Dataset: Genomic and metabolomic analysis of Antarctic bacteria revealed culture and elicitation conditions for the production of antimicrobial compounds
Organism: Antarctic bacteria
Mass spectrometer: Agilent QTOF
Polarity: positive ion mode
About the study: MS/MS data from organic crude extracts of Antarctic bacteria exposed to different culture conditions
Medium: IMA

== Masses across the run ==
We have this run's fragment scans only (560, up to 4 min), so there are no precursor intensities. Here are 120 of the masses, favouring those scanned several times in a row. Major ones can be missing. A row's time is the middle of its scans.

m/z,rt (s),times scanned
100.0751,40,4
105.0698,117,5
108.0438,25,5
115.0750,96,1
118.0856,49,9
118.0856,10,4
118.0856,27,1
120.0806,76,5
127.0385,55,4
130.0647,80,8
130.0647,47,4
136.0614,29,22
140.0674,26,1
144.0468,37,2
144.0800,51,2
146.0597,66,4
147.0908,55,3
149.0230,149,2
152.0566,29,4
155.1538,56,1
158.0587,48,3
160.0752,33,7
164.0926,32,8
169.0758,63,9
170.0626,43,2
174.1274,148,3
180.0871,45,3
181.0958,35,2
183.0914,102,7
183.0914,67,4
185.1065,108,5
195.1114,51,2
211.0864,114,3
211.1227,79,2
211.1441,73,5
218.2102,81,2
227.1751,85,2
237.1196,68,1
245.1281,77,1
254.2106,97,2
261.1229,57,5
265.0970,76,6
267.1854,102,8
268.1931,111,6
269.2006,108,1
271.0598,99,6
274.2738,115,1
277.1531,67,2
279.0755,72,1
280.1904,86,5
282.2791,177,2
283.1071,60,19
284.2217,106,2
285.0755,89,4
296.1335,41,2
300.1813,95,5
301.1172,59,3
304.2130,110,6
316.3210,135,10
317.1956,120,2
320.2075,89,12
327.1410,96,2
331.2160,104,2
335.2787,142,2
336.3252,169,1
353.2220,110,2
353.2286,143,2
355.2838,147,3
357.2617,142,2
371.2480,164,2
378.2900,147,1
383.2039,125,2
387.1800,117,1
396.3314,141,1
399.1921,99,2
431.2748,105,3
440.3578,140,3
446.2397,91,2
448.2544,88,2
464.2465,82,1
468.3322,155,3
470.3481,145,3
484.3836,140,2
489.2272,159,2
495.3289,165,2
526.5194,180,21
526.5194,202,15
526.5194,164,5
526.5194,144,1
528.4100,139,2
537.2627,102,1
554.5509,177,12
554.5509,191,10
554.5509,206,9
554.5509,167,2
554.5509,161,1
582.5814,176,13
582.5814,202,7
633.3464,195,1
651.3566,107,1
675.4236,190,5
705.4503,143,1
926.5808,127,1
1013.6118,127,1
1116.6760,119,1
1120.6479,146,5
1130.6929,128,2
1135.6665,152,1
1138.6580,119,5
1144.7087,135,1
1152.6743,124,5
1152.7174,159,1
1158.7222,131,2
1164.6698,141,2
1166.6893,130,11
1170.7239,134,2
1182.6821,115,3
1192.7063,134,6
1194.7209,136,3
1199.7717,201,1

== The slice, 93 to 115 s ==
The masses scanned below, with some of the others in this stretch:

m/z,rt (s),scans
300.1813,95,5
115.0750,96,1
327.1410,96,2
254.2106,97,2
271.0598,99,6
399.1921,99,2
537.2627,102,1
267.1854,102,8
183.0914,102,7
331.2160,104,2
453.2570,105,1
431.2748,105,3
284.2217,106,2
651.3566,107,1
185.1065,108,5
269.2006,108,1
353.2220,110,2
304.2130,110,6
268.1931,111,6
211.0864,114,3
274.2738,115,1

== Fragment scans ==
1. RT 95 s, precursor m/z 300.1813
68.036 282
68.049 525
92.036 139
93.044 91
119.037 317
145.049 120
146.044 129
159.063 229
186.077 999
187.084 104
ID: No formula scored well. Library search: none.

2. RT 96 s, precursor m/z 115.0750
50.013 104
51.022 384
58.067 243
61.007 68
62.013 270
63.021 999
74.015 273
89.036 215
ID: C6H11O2+; most likely C6H10O2 as [M+H]+. No structure assigned. (p = 0.85).
Peak assignments: 51.022 C4H3+ | 63.021 C5H3+

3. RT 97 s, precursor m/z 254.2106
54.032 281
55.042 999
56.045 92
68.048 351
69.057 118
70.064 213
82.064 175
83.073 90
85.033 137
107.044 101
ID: Best ion formula, uncertain: C15H28NO2+. (p = 0.59).
Peak assignments: 54.032 C3H4N+ | 68.048 C4H6N+ | 70.064 C4H8N+ | 82.064 C5H8N+

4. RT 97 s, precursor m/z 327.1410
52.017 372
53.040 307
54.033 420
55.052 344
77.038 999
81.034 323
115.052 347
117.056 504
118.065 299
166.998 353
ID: By mass alone: 54.033 C3H4N+, 53.040 C4H5+, 52.017 C3H2N+. No formula scored well. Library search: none.

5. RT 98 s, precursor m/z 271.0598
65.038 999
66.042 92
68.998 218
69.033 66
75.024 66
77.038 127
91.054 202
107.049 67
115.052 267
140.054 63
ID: Composition C15H11O5+; not identified further. (p = 1.00).
Peak assignments: 65.038 C5H5+ | 68.998 C3HO2+ | 69.033 C4H5O+ | 77.038 C6H5+ | 91.054 C7H7+ | 107.049 C7H7O+ | 115.052 C9H7+

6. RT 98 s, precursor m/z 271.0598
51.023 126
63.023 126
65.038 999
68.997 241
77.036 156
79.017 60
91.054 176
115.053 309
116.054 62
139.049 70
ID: Composition C15H11O5+; not identified further. (p = 1.00).
Peak assignments: 51.023 C4H3+ | 63.023 C5H3+ | 65.038 C5H5+ | 68.997 C3HO2+ | 79.017 C5H3O+ | 91.054 C7H7+ | 115.053 C9H7+

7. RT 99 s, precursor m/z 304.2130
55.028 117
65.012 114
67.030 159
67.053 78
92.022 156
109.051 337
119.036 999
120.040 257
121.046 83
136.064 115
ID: By mass alone: 67.030 C3H3N2+, 55.028 C2H3N2+. Ranked ion formulas (unconfirmed): C15H30NO5+ 0.10. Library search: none.

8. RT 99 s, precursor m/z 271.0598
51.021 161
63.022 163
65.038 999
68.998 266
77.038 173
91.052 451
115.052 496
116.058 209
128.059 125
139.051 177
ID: Composition C15H11O5+; not identified further. (p = 1.00).
Peak assignments: 63.022 C5H3+ | 65.038 C5H5+ | 68.998 C3HO2+ | 77.038 C6H5+ | 91.052 C7H7+ | 115.052 C9H7+

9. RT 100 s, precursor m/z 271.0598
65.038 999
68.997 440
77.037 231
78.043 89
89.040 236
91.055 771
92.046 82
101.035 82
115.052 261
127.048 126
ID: Composition C15H11O5+; not identified further. (p = 1.00).
Peak assignments: 65.038 C5H5+ | 68.997 C3HO2+ | 91.055 C7H7+ | 115.052 C9H7+

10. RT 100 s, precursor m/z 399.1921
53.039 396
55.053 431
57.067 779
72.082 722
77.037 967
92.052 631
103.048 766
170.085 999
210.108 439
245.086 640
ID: By mass alone: 103.048 C3H7N2O2+, 72.082 C4H10N+, 55.053 C4H7+, 53.039 C4H5+. No formula scored well. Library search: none.

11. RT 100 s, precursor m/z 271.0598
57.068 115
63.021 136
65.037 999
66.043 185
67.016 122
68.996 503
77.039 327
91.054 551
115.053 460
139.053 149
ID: Composition C15H11O5+; not identified further. (p = 1.00).
Peak assignments: 63.021 C5H3+ | 65.037 C5H5+ | 68.996 C3HO2+ | 77.039 C6H5+ | 91.054 C7H7+ | 115.053 C9H7+ | 139.053 C11H7+

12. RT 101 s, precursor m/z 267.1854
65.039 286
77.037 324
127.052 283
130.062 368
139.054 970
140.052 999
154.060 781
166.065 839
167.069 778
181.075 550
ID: Reads as calcium adduct ion (CaC14H29NO+). (p = 0.55)

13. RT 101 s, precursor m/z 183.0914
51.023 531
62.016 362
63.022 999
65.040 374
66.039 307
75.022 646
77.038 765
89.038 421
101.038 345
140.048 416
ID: C12H11N2+; most likely C12H10N2 as [M+H]+. No structure assigned. (p = 0.94).
Chance of each structure for C12H10N2 [M+H]+: 5,10-dihydrophenazine, c1ccc2c(c1)Nc1ccccc1N2 (0.20) | 9H-carbazol-3-amine, Nc1ccc2[nH]c3ccccc3c2c1 (0.05) | other (0.75)
Peak assignments: 51.023 C4H3+ | 63.022 C5H3+ | 65.040 C5H5+ | 77.038 C6H5+ | 89.038 C7H5+ | 101.038 C8H5+ | 140.048 C10H6N+

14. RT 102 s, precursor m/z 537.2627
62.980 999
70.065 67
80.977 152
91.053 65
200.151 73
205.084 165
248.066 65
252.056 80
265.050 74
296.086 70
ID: By mass alone: 70.065 C4H8N+. No formula scored well. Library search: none.

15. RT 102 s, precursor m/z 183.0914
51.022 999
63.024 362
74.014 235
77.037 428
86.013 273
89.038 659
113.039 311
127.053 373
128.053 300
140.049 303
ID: C12H11N2+; most likely C12H10N2 as [M+H]+. No structure assigned. (p = 0.96).
Chance of each structure for C12H10N2 [M+H]+: 5,10-dihydrophenazine, c1ccc2c(c1)Nc1ccccc1N2 (0.07) | 9H-carbazol-3-amine, Nc1ccc2[nH]c3ccccc3c2c1 (0.05) | other (0.88)
Peak assignments: 51.022 C4H3+ | 63.024 C5H3+ | 77.037 C6H5+ | 89.038 C7H5+ | 113.039 C9H5+ | 127.053 C10H7+ | 140.049 C10H6N+

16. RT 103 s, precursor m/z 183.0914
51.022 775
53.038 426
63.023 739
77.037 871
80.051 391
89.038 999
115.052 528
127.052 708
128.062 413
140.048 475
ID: C12H11N2+; most likely C12H10N2 as [M+H]+. No structure assigned. (p = 0.95).
Peak assignments: 51.022 C4H3+ | 53.038 C4H5+ | 63.023 C5H3+ | 89.038 C7H5+ | 140.048 C10H6N+

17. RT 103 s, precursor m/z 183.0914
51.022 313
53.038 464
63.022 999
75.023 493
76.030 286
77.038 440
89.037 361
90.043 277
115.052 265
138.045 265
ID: C12H11N2+; most likely C12H10N2 as [M+H]+. No structure assigned. (p = 0.95).
Chance of each structure for C12H10N2 [M+H]+: 5,10-dihydrophenazine, c1ccc2c(c1)Nc1ccccc1N2 (0.07) | 9H-carbazol-3-amine, Nc1ccc2[nH]c3ccccc3c2c1 (0.05) | other (0.88)
Peak assignments: 51.022 C4H3+ | 53.038 C4H5+ | 63.022 C5H3+ | 77.038 C6H5+ | 89.037 C7H5+

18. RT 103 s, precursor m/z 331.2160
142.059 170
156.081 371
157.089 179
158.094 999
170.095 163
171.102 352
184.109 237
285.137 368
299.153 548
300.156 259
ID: [M]+ of C23H27N2; best candidate, uncertain: CN1C(=CC2=[N+](C)c3ccccc3C2(C)C)C(C)(C)c2ccccc21. Much of the strong signal is not assigned to this ion.

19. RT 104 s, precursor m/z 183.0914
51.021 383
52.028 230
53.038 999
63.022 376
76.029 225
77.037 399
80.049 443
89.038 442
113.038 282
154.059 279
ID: Best ion formula, uncertain: C12H11N2+. (p = 0.59).
Peak assignments: 51.021 C4H3+ | 53.038 C4H5+ | 63.022 C5H3+ | 77.037 C6H5+ | 80.049 C5H6N+ | 89.038 C7H5+ | 113.038 C9H5+

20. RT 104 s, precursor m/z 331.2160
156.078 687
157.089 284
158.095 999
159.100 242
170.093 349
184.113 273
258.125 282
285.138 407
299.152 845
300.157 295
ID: Best ion formula, uncertain: C23H27N2+. This scan alone may not settle the call. Much of the strong signal is not assigned to this ion.

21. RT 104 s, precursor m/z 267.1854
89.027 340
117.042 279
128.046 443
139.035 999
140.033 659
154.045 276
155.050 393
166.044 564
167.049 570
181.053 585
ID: Best ion formula, uncertain: C18H23N2+. This scan alone may not settle the call. Much of the strong signal is not assigned to this ion.

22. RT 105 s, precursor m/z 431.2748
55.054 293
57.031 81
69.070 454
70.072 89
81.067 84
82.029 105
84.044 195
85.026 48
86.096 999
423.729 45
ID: C21H39N2O7+; most likely C21H38N2O7 as [M+H]+. No structure assigned. (p = 0.95).
Chance of each structure for C21H38N2O7 [M+H]+: CCCCCCCC(O)CC(=O)NC(CC(C)C)C(=O)NC(CCC(=O)O)C(=O)O (in silico) (0.09) | CCCCCCCC(O)CC(=O)CC(C)CC(N)C(=O)NC(CCC(=O)O)C(=O)O (0.04) | other (0.87)
Peak assignments: 55.054 C4H7+ | 69.070 C5H9+ | 82.029 C4H4NO+ | 84.044 C4H6NO+ | 86.096 C5H12N+

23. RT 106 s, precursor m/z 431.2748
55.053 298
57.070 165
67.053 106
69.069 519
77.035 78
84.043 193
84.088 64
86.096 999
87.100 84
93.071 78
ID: C21H39N2O7+; most likely C21H38N2O7 as [M+H]+. No structure assigned. (p = 0.93).
Chance of each structure for C21H38N2O7 [M+H]+: CCCCCCCC(O)CC(=O)NC(CC(C)C)C(=O)NC(CCC(=O)O)C(=O)O (in silico) (0.09) | CCCCCCCC(O)CC(=O)CC(C)CC(N)C(=O)NC(CCC(=O)O)C(=O)O (0.04) | other (0.87)
Peak assignments: 55.053 C4H7+ | 57.070 C4H9+ | 67.053 C5H7+ | 69.069 C5H9+ | 84.043 C4H6NO+ | 86.096 C5H12N+ | 93.071 C7H9+

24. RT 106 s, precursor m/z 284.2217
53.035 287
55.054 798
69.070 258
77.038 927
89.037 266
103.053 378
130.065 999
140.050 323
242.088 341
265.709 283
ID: Ranked ion formulas (unconfirmed): C16H30NO3+ 0.66. Top candidate: [M+H]+ of C16H29NO3. Assuming C16H30NO3+: fragment formulas: 130.065 C9H8N+, 103.053 C8H7+, 89.037 C7H5+, 77.038 C6H5+, 69.070 C5H9+, 55.054 C4H7+. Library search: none.

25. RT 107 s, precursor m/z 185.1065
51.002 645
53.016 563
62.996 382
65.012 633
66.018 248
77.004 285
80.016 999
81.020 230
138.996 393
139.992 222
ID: Composition C12H13N2+; not identified further. This scan alone may not settle the call. Much of the strong signal is not assigned to this ion.

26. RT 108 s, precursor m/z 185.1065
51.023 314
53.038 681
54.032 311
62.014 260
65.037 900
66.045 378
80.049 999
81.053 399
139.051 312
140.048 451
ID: C12H13N2+; most likely C12H12N2 as [M+H]+. No structure assigned. (p = 0.98).
Peak assignments: 51.023 C4H3+ | 53.038 C4H5+ | 54.032 C3H4N+ | 65.037 C5H5+ | 80.049 C5H6N+ | 140.048 C10H6N+

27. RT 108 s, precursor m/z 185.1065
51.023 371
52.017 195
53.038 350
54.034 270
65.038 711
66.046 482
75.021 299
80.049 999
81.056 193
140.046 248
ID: C12H13N2+; most likely C12H12N2 as [M+H]+. No structure assigned. (p = 0.97).
Peak assignments: 51.023 C4H3+ | 52.017 C3H2N+ | 53.038 C4H5+ | 54.034 C3H4N+ | 65.038 C5H5+ | 80.049 C5H6N+

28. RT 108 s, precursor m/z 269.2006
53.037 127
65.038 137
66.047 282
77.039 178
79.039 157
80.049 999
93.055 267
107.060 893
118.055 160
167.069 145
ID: [M+H]+ of C18H24N2, probably 6PPD, CC(C)CC(C)Nc1ccc(Nc2ccccc2)cc1. (p = 0.88). Class: Organonitrogen compounds.
Chance of each structure for C18H24N2 [M+H]+: 6PPD, CC(C)CC(C)Nc1ccc(Nc2ccccc2)cc1 (0.88) | 4-N-hexan-2-yl-1-N-phenylbenzene-1,4-diamine, CCCCC(C)Nc1ccc(Nc2ccccc2)cc1 (0.04) | other (0.08)
Peak assignments: 53.037 C4H5+ | 65.038 C5H5+ | 77.039 C6H5+ phenyl | 80.049 C5H6N+ | 107.060 C6H7N2+

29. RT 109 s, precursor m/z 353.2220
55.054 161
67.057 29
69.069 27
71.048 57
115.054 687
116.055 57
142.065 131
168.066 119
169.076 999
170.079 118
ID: By mass alone: 142.065 C10H8N+, 115.054 C9H7+, 55.054 C4H7+. No formula scored well. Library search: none.

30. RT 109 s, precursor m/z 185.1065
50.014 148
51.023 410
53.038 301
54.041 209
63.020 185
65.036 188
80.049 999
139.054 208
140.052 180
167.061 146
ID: C12H13N2+; most likely C12H12N2 as [M+H]+. No structure assigned. This scan alone may not settle the call. (p = 0.93).
Peak assignments: 51.023 C4H3+ | 53.038 C4H5+ | 80.049 C5H6N+ | 139.054 C11H7+

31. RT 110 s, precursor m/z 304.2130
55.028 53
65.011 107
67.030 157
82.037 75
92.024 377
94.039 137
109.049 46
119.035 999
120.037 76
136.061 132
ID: By mass alone: 67.030 C3H3N2+, 55.028 C2H3N2+. No formula scored well. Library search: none.

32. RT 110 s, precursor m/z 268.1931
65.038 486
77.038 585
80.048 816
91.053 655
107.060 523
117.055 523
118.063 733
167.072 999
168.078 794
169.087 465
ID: By mass alone: 77.038 C6H5+. No formula scored well. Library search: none.

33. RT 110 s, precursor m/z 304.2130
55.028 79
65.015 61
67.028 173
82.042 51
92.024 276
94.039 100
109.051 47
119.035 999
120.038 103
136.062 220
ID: By mass alone: 67.028 C3H3N2+, 55.028 C2H3N2+. No formula scored well. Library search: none.

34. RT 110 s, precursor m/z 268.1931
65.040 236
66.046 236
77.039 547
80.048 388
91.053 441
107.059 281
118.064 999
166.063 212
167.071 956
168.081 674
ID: By mass alone: 77.039 C6H5+, 65.040 C5H5+. No formula scored well. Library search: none.

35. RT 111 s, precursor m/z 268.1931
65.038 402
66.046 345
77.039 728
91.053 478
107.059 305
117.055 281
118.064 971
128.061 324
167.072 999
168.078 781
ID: By mass alone: 77.039 C6H5+. No formula scored well. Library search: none.

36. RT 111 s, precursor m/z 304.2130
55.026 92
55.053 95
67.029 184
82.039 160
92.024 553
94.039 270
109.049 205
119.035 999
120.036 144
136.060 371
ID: By mass alone: 67.029 C3H3N2+, 55.053 C4H7+. Ranked ion formulas (unconfirmed): C15H30NO5+ 0.14. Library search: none.

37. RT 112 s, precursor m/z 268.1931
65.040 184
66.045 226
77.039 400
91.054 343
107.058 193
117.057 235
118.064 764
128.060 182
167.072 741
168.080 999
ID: By mass alone: 91.054 C7H7+, 77.039 C6H5+, 65.040 C5H5+. Often a marker: 91.054 (benzyl or tropylium); isomers are possible. No formula scored well. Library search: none.

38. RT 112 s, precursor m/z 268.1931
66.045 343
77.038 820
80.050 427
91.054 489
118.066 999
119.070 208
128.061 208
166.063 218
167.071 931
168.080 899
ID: By mass alone: 91.054 C7H7+, 80.050 C5H6N+. Often a marker: 91.054 (benzyl or tropylium); isomers are possible. No formula scored well. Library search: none.

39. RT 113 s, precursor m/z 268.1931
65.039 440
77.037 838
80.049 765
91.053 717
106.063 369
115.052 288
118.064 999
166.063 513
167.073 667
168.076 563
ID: By mass alone: 65.039 C5H5+. No formula scored well. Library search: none.

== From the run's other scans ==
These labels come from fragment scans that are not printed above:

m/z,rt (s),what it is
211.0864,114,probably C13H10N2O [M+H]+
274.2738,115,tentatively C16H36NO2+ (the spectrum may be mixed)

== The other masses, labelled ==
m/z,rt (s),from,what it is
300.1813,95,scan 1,not assigned
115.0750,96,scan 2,probably C6H10O2 [M+H]+
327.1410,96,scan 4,not assigned
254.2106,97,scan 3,tentatively C15H28NO2+
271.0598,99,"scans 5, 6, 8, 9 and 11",C15H11O5+
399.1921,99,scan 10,not assigned
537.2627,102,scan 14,not assigned
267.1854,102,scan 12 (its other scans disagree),probably a calcium adduct ion
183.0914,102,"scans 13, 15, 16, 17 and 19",probably C12H10N2 [M+H]+
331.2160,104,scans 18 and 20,"tentatively CN1C(=CC2=[N+](C)c3ccccc3C2(C)C)C(C)(C)c2ccccc21, C23H27N2 [M]+ (the spectrum may be mixed), usually a lab contaminant"
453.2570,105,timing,probably [M+Na]+ of the molecule that gives 431.2748 (C21H38N2O7)
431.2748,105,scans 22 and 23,probably C21H38N2O7 [M+H]+
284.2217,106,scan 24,not assigned
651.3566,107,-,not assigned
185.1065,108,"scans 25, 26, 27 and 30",probably C12H12N2 [M+H]+
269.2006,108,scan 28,"likely 6PPD, C18H24N2 [M+H]+, usually a lab contaminant"
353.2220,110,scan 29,not assigned
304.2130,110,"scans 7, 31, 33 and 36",not assigned
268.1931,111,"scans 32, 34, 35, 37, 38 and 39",not assigned

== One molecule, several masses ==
- At 105 s, 2 masses probably come from one molecule, C21H38N2O7: 431.2748 [M+H]+ and 453.2570 [M+Na]+.